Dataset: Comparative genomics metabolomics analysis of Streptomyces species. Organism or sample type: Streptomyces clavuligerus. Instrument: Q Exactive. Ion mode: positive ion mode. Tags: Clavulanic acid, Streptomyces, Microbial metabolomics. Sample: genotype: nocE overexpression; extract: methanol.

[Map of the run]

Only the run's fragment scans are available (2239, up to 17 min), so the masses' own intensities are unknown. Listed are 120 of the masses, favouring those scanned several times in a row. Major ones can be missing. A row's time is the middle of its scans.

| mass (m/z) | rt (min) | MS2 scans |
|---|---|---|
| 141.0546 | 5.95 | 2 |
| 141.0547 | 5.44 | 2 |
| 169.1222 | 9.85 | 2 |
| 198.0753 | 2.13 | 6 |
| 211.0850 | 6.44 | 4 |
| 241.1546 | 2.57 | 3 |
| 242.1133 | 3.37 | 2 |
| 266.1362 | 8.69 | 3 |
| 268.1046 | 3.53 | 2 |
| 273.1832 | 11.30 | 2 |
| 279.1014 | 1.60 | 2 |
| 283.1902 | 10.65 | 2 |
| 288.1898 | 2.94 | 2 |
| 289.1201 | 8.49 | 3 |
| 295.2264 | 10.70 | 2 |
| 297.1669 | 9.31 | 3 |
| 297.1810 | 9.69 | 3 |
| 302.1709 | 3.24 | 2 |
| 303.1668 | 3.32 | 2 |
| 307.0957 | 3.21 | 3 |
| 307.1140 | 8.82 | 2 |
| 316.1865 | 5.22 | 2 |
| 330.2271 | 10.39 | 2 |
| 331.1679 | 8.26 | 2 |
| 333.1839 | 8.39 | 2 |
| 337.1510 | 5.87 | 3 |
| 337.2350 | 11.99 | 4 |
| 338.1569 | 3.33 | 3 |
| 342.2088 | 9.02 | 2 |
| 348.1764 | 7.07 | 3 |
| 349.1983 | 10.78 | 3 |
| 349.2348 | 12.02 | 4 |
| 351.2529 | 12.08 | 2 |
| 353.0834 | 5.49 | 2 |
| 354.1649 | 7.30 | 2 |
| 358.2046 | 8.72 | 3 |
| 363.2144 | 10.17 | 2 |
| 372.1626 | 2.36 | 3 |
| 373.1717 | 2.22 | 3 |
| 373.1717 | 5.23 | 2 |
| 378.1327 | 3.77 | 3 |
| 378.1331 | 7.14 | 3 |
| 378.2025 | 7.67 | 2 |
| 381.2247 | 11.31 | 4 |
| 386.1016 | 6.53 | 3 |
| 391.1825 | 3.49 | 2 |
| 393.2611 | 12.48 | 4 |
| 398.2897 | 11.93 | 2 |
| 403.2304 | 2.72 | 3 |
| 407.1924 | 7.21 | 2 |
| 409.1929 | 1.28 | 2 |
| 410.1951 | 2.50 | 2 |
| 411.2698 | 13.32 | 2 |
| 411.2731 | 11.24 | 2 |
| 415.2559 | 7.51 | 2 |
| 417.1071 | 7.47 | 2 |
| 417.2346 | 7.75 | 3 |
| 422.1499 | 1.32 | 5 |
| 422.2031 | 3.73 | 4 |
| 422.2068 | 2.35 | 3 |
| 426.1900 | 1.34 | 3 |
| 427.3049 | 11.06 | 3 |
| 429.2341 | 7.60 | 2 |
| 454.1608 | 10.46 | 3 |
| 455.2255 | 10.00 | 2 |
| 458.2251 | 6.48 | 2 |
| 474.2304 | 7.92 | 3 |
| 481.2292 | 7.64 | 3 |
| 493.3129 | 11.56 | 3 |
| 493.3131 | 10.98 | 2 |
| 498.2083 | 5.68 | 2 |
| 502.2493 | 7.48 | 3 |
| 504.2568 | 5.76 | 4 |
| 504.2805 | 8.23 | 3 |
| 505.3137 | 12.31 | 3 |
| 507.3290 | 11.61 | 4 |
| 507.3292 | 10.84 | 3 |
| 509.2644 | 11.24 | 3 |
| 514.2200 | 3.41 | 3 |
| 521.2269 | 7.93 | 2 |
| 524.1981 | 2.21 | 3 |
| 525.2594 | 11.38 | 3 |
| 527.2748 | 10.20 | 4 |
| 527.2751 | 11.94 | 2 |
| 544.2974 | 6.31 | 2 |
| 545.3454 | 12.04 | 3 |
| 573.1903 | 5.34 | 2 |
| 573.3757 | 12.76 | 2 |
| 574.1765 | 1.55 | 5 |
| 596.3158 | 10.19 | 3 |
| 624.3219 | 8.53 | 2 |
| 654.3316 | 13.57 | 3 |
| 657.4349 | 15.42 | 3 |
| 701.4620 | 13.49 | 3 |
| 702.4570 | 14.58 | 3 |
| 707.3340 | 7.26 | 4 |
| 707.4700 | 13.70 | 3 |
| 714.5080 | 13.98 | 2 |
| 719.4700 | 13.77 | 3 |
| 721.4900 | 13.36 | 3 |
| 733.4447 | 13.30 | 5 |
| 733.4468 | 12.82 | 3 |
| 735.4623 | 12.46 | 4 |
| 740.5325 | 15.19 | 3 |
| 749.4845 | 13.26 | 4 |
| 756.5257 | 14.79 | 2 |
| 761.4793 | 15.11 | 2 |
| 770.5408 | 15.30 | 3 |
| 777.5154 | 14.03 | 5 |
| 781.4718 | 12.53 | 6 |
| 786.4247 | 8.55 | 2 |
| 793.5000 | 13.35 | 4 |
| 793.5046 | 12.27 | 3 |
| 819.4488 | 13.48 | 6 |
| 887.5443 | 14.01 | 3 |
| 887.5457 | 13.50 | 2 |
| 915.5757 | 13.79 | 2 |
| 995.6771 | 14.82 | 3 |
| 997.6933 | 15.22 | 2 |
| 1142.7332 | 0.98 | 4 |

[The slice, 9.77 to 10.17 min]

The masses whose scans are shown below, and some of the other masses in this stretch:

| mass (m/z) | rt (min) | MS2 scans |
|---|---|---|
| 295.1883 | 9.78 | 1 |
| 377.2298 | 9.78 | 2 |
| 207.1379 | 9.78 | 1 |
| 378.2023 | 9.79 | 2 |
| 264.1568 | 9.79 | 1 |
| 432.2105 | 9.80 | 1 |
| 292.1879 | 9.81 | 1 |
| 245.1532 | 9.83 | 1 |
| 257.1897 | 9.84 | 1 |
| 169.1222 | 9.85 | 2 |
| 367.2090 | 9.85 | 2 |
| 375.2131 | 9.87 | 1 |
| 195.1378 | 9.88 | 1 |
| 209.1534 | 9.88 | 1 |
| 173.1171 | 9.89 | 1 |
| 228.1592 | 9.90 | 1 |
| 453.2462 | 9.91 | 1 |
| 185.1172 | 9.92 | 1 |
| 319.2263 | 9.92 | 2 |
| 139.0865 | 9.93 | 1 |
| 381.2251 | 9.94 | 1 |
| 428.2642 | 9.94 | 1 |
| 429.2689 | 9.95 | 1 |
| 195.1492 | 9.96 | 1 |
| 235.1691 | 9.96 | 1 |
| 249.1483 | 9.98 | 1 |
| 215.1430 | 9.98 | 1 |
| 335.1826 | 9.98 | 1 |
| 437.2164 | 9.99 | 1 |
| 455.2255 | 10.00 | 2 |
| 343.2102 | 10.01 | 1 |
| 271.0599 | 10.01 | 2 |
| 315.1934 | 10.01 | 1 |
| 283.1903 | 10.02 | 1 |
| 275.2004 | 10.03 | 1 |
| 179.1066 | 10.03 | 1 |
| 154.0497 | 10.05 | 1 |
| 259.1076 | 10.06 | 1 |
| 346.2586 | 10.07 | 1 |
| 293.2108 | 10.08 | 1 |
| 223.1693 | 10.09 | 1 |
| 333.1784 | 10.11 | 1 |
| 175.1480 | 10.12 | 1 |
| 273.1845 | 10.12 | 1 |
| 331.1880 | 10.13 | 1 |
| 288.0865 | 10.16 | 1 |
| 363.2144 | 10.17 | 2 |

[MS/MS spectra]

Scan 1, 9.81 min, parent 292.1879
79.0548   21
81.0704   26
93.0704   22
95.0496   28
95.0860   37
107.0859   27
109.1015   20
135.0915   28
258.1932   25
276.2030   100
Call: Ion formula probably C15H27NNaO3+. Another ion of the same compound would help confirm this.

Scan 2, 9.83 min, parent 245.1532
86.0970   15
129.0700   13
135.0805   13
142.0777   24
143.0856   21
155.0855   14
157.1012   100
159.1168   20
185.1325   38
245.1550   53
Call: Mass differences fit C2H4O2 to 185.1325. Fragments with one fitting formula: 159.1168 C12H15+, 157.1012 C12H13+, 155.0855 C12H11+, 143.0856 C11H11+, 86.0970 C5H12N+.

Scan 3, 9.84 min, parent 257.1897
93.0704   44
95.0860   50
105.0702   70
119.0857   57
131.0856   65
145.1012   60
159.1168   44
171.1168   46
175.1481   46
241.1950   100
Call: Composition C18H25O+; not identified further.

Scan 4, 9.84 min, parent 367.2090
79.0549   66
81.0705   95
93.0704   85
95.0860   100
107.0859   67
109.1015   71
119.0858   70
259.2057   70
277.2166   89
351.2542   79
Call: Fragments with one fitting formula: 119.0858 C9H11+, 109.1015 C8H13+, 107.0859 C8H11+, 95.0860 C7H11+, 93.0704 C7H9+.

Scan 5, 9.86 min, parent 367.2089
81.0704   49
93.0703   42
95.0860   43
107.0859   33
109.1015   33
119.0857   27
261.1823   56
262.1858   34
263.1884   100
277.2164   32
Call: Fragments with one fitting formula: 109.1015 C8H13+, 107.0859 C8H11+, 95.0860 C7H11+, 93.0703 C7H9+, 81.0704 C6H9+.

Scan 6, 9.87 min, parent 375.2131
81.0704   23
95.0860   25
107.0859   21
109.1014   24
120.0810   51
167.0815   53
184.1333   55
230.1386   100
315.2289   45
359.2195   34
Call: Formula candidates: C17H31N2O7+, score 0.13. Fragments with one fitting formula: 167.0815 C8H11N2O2+, 120.0810 C8H10N+, 109.1014 C8H13+, 95.0860 C7H11+, 81.0704 C6H9+.

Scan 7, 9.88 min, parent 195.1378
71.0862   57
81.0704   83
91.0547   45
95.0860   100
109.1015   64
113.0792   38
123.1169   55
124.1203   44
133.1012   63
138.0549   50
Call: Assigned ions: 95.0860 C7H11+, 81.0704 C6H9+. Composition C12H19O2+; not identified further.

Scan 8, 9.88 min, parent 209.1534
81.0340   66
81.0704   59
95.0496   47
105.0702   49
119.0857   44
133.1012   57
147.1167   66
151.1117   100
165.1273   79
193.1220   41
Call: Peaks explained: 165.1273 C11H17O+, 151.1117 C10H15O+, 147.1167 C11H15+, 81.0340 C5H5O+. Formula only (level 4): ion C13H21O2+; adduct uncertain.

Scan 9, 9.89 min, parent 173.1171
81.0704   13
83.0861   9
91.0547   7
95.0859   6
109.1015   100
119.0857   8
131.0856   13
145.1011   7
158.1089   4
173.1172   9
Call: Fragments: 109.1015 C8H13+, 81.0704 C6H9+. Composition C9H17O3+; not identified further.

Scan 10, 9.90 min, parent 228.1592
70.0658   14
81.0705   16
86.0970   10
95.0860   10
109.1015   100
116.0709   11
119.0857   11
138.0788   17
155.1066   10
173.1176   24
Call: Peaks explained: 173.1176 C9H17O3+, 109.1015 C8H13+, 81.0705 C6H9+, 70.0658 C4H8N+. Ion formula probably C12H22NO3+.

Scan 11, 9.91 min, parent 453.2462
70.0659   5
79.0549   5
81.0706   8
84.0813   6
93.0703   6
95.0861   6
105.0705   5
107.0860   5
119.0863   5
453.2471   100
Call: Fragments with one fitting formula: 107.0860 C8H11+, 105.0705 C8H9+, 95.0861 C7H11+, 93.0703 C7H9+, 84.0813 C5H10N+.

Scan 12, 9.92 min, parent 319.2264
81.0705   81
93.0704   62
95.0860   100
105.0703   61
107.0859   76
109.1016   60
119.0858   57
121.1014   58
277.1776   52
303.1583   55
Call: Fragments with one fitting formula: 107.0859 C8H11+, 105.0703 C8H9+, 95.0860 C7H11+, 93.0704 C7H9+, 81.0705 C6H9+.

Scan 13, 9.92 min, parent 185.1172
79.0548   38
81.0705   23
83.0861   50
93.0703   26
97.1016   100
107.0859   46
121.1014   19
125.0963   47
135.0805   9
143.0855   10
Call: Fragment formulas: 125.0963 C8H13O+, 107.0859 C8H11+, 97.1016 C7H13+, 83.0861 C6H11+. Composition C10H17O3+; not identified further.

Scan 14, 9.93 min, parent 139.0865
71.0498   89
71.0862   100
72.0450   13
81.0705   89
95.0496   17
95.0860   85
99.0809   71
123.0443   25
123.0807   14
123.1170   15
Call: Fragments: 99.0809 C6H11O+, 81.0705 C6H9+, 71.0862 C5H11+, 71.0498 C4H7O+. Ion formula probably C7H11N2O+.

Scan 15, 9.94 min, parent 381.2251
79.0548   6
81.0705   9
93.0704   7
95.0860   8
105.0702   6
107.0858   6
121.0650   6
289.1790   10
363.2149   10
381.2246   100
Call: Mass differences fit H2O to 363.2149. Fragments with one fitting formula: 121.0650 C8H9O+, 95.0860 C7H11+, 93.0704 C7H9+, 81.0705 C6H9+, 79.0548 C6H7+.

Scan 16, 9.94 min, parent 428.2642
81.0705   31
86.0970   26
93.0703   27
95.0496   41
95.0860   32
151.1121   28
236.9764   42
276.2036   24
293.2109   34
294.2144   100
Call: Assigned ions: 293.2109 C18H29O3+, 95.0860 C7H11+, 95.0496 C6H7O+. Ion formula probably C22H38NO7+.

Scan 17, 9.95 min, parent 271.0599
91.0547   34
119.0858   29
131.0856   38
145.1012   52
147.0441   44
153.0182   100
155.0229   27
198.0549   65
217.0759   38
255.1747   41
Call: Ion formula probably C15H11O5+. Much of the strong signal is not assigned to this ion.

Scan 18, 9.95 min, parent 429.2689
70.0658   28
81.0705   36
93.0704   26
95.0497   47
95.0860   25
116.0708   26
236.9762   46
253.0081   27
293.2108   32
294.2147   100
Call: Fragments with one fitting formula: 116.0708 C5H10NO2+, 95.0860 C7H11+, 95.0497 C6H7O+, 93.0704 C7H9+.

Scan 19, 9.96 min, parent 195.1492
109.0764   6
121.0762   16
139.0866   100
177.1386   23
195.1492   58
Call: Peaks explained: 177.1386 C11H17N2+, 139.0866 C7H11N2O+, 121.0762 C7H9N2+. Composition C11H19N2O+; not identified further. Likely class: Diazines.

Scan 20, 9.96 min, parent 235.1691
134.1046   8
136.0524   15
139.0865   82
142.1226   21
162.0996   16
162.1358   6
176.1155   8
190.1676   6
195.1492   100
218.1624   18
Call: Ion C15H23O2+, likely [M+H]+ of C15H22O2; structure open. Much of the strong signal is not assigned to this ion.

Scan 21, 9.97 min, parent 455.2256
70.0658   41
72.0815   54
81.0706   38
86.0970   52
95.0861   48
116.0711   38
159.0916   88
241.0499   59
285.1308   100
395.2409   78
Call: Fragments with one fitting formula: 159.0916 C10H11N2+, 116.0711 C5H10NO2+, 95.0861 C7H11+, 86.0970 C5H12N+.

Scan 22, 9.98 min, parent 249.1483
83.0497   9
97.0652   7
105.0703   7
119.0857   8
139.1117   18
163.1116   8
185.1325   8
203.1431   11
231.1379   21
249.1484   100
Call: Peaks explained: 231.1379 C15H19O2+, 203.1431 C14H19O+, 139.1117 C9H15O+. Ion C15H21O3+, likely [M+H]+ of C15H20O3; structure open.

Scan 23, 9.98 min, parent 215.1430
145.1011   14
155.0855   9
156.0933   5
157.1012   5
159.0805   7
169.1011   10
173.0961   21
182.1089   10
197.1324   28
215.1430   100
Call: Fragments: 197.1324 C15H17+, 173.0961 C12H13O+, 145.1011 C11H13+. Composition C15H19O+; not identified further.

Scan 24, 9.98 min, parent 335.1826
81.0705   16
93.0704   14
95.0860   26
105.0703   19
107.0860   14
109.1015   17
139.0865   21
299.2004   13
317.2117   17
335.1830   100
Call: Formula candidates: C15H23N6O3+, score 0.83. If right, neutral C15H22N6O3, [M+H]+. If C15H23N6O3+: assigned product ions: 139.0865 C7H11N2O+, 95.0860 C7H11+.

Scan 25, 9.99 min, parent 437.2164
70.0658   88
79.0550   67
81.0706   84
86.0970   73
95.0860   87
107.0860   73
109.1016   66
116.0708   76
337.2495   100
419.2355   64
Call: Fragments with one fitting formula: 116.0708 C5H10NO2+, 109.1016 C8H13+, 107.0860 C8H11+, 95.0860 C7H11+, 86.0970 C5H12N+.

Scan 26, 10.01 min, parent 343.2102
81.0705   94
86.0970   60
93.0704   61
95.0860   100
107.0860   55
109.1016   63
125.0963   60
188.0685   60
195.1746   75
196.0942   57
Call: Fragments with one fitting formula: 125.0963 C8H13O+, 109.1016 C8H13+, 95.0860 C7H11+, 93.0704 C7H9+, 86.0970 C5H12N+.

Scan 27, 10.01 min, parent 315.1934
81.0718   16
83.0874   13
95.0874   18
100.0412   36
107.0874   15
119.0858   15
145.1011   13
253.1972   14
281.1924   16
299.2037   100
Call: Composition C18H28NaO3+; not identified further. Another ion of the same compound would help confirm this. Much of the strong signal is not assigned to this ion.

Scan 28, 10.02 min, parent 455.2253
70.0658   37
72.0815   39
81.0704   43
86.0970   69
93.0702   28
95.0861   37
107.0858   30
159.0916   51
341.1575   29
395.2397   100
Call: Fragments with one fitting formula: 159.0916 C10H11N2+, 107.0858 C8H11+, 95.0861 C7H11+, 86.0970 C5H12N+, 81.0704 C6H9+.

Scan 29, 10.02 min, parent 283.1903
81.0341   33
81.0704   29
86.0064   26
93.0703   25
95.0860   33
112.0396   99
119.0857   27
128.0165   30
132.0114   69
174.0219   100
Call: Fragments with one fitting formula: 119.0857 C9H11+, 95.0860 C7H11+, 93.0703 C7H9+, 81.0704 C6H9+, 81.0341 C5H5O+.

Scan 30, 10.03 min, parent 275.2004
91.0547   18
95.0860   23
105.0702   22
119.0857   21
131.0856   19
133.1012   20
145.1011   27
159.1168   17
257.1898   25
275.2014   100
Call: Fragment formulas: 257.1898 C18H25O+, 145.1011 C11H13+, 95.0860 C7H11+. Composition C18H27O2+; not identified further.

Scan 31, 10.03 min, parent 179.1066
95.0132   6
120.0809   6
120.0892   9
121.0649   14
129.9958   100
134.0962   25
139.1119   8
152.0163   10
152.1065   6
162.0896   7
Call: Fragments: 121.0649 C8H9O+, 95.0132 C5H3O2+. Ion C11H15O2+, likely [M+H]+ of C11H14O2; structure open. Much of the strong signal is not assigned to this ion.

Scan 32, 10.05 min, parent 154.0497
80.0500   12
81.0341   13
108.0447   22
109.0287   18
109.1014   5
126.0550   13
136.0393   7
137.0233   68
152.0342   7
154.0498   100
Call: Peaks explained: 137.0233 C7H5O3+, 109.0287 C6H5O2+, 108.0447 C6H6NO+. Composition C7H8NO3+; not identified further.

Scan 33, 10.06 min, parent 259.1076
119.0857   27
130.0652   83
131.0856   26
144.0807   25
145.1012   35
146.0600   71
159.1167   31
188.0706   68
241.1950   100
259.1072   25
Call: Fragments: 188.0706 C11H10NO2+, 146.0600 C9H8NO+, 130.0652 C9H8N+. Ion C14H15N2O3+, likely [M+H]+ of C14H14N2O3; structure open.

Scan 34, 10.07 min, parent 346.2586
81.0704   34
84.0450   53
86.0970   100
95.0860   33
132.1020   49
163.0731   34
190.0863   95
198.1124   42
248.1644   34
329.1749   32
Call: Fragment formulas: 248.1644 C15H22NO2+, 81.0704 C6H9+. Ion formula probably C18H36NO5+.

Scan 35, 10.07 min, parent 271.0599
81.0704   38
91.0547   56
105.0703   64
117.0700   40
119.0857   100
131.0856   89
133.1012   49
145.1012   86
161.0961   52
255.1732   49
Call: Ion formula probably C15H11O5+.

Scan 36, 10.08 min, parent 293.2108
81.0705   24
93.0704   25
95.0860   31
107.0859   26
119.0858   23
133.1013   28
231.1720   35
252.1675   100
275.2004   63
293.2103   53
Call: Peaks explained: 275.2004 C18H27O2+, 133.1013 C10H13+, 95.0860 C7H11+. Composition C18H29O3+; not identified further.

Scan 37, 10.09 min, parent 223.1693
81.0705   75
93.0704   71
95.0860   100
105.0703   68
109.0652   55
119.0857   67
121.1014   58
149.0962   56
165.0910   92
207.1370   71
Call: Fragments with one fitting formula: 119.0857 C9H11+, 105.0703 C8H9+, 95.0860 C7H11+, 93.0704 C7H9+, 81.0705 C6H9+.

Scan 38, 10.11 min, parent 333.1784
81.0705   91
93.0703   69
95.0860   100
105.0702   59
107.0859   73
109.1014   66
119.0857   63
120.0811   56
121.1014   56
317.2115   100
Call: Fragments with one fitting formula: 109.1014 C8H13+, 107.0859 C8H11+, 95.0860 C7H11+, 93.0703 C7H9+, 81.0705 C6H9+.

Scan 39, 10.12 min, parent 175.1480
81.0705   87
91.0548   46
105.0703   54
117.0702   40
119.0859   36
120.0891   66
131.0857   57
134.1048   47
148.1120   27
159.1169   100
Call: Peaks explained: 159.1169 C12H15+, 131.0857 C10H11+, 105.0703 C8H9+, 81.0705 C6H9+. Composition C13H19+; not identified further.

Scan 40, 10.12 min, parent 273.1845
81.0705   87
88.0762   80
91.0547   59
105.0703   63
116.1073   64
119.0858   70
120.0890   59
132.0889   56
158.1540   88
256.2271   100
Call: Fragments with one fitting formula: 119.0858 C9H11+, 105.0703 C8H9+, 91.0547 C7H7+, 81.0705 C6H9+.

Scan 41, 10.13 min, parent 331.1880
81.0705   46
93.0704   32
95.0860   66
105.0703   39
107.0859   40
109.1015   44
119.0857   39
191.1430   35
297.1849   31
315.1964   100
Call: Fragments with one fitting formula: 119.0857 C9H11+, 109.1015 C8H13+, 107.0859 C8H11+, 95.0860 C7H11+, 81.0705 C6H9+.

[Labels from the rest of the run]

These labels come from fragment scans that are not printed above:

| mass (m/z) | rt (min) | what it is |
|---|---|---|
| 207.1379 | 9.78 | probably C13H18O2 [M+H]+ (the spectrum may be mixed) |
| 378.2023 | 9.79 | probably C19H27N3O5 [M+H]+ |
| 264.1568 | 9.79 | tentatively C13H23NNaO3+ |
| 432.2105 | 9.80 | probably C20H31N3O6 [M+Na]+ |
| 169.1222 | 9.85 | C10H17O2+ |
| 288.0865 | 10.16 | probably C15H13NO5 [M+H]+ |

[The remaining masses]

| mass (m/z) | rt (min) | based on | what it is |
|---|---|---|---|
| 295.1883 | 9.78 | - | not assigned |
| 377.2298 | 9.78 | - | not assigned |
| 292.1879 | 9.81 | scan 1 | tentatively C15H27NNaO3+ |
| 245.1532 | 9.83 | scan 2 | not assigned |
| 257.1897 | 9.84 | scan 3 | C18H25O+ |
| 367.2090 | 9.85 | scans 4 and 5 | not assigned |
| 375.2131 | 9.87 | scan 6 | not assigned |
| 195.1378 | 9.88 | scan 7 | C12H19O2+ |
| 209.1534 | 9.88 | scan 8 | C13H21O2+ |
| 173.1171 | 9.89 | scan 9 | C9H17O3+ |
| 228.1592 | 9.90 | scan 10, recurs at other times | tentatively C12H22NO3+ (perhaps background, or a peak's tail) |
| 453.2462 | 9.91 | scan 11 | not assigned |
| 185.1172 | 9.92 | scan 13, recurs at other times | C10H17O3+ (perhaps background, or a peak's tail) |
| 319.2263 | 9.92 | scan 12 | not assigned |
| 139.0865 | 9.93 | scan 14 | tentatively C7H11N2O+ |
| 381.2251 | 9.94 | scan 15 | not assigned |
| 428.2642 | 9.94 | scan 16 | tentatively C22H38NO7+ |
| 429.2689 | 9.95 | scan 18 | not assigned |
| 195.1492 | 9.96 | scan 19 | C11H19N2O+ |
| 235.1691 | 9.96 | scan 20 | probably C15H22O2 [M+H]+ (the spectrum may be mixed) |
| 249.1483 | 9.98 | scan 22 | probably C15H20O3 [M+H]+ |
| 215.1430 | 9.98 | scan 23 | C15H19O+ |
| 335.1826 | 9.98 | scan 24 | not assigned |
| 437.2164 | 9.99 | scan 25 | not assigned |
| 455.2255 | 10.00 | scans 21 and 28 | not assigned |
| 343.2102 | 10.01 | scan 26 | not assigned |
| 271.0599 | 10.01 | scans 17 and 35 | tentatively C15H11O5+ (the spectrum may be mixed) |
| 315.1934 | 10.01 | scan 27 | probably C18H28NaO3+ (the spectrum may be mixed) |
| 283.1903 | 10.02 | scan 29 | not assigned |
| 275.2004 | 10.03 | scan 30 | C18H27O2+ |
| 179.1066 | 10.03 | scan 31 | probably C11H14O2 [M+H]+ (the spectrum may be mixed) |
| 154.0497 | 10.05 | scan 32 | C7H8NO3+ |
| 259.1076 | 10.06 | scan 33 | probably C14H14N2O3 [M+H]+ |
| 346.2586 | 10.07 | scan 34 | tentatively C18H36NO5+ |
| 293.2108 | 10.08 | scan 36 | C18H29O3+ |
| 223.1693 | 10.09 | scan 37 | not assigned |
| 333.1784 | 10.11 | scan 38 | not assigned |
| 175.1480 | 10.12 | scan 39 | C13H19+ |
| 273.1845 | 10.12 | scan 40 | not assigned |
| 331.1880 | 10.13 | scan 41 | not assigned |
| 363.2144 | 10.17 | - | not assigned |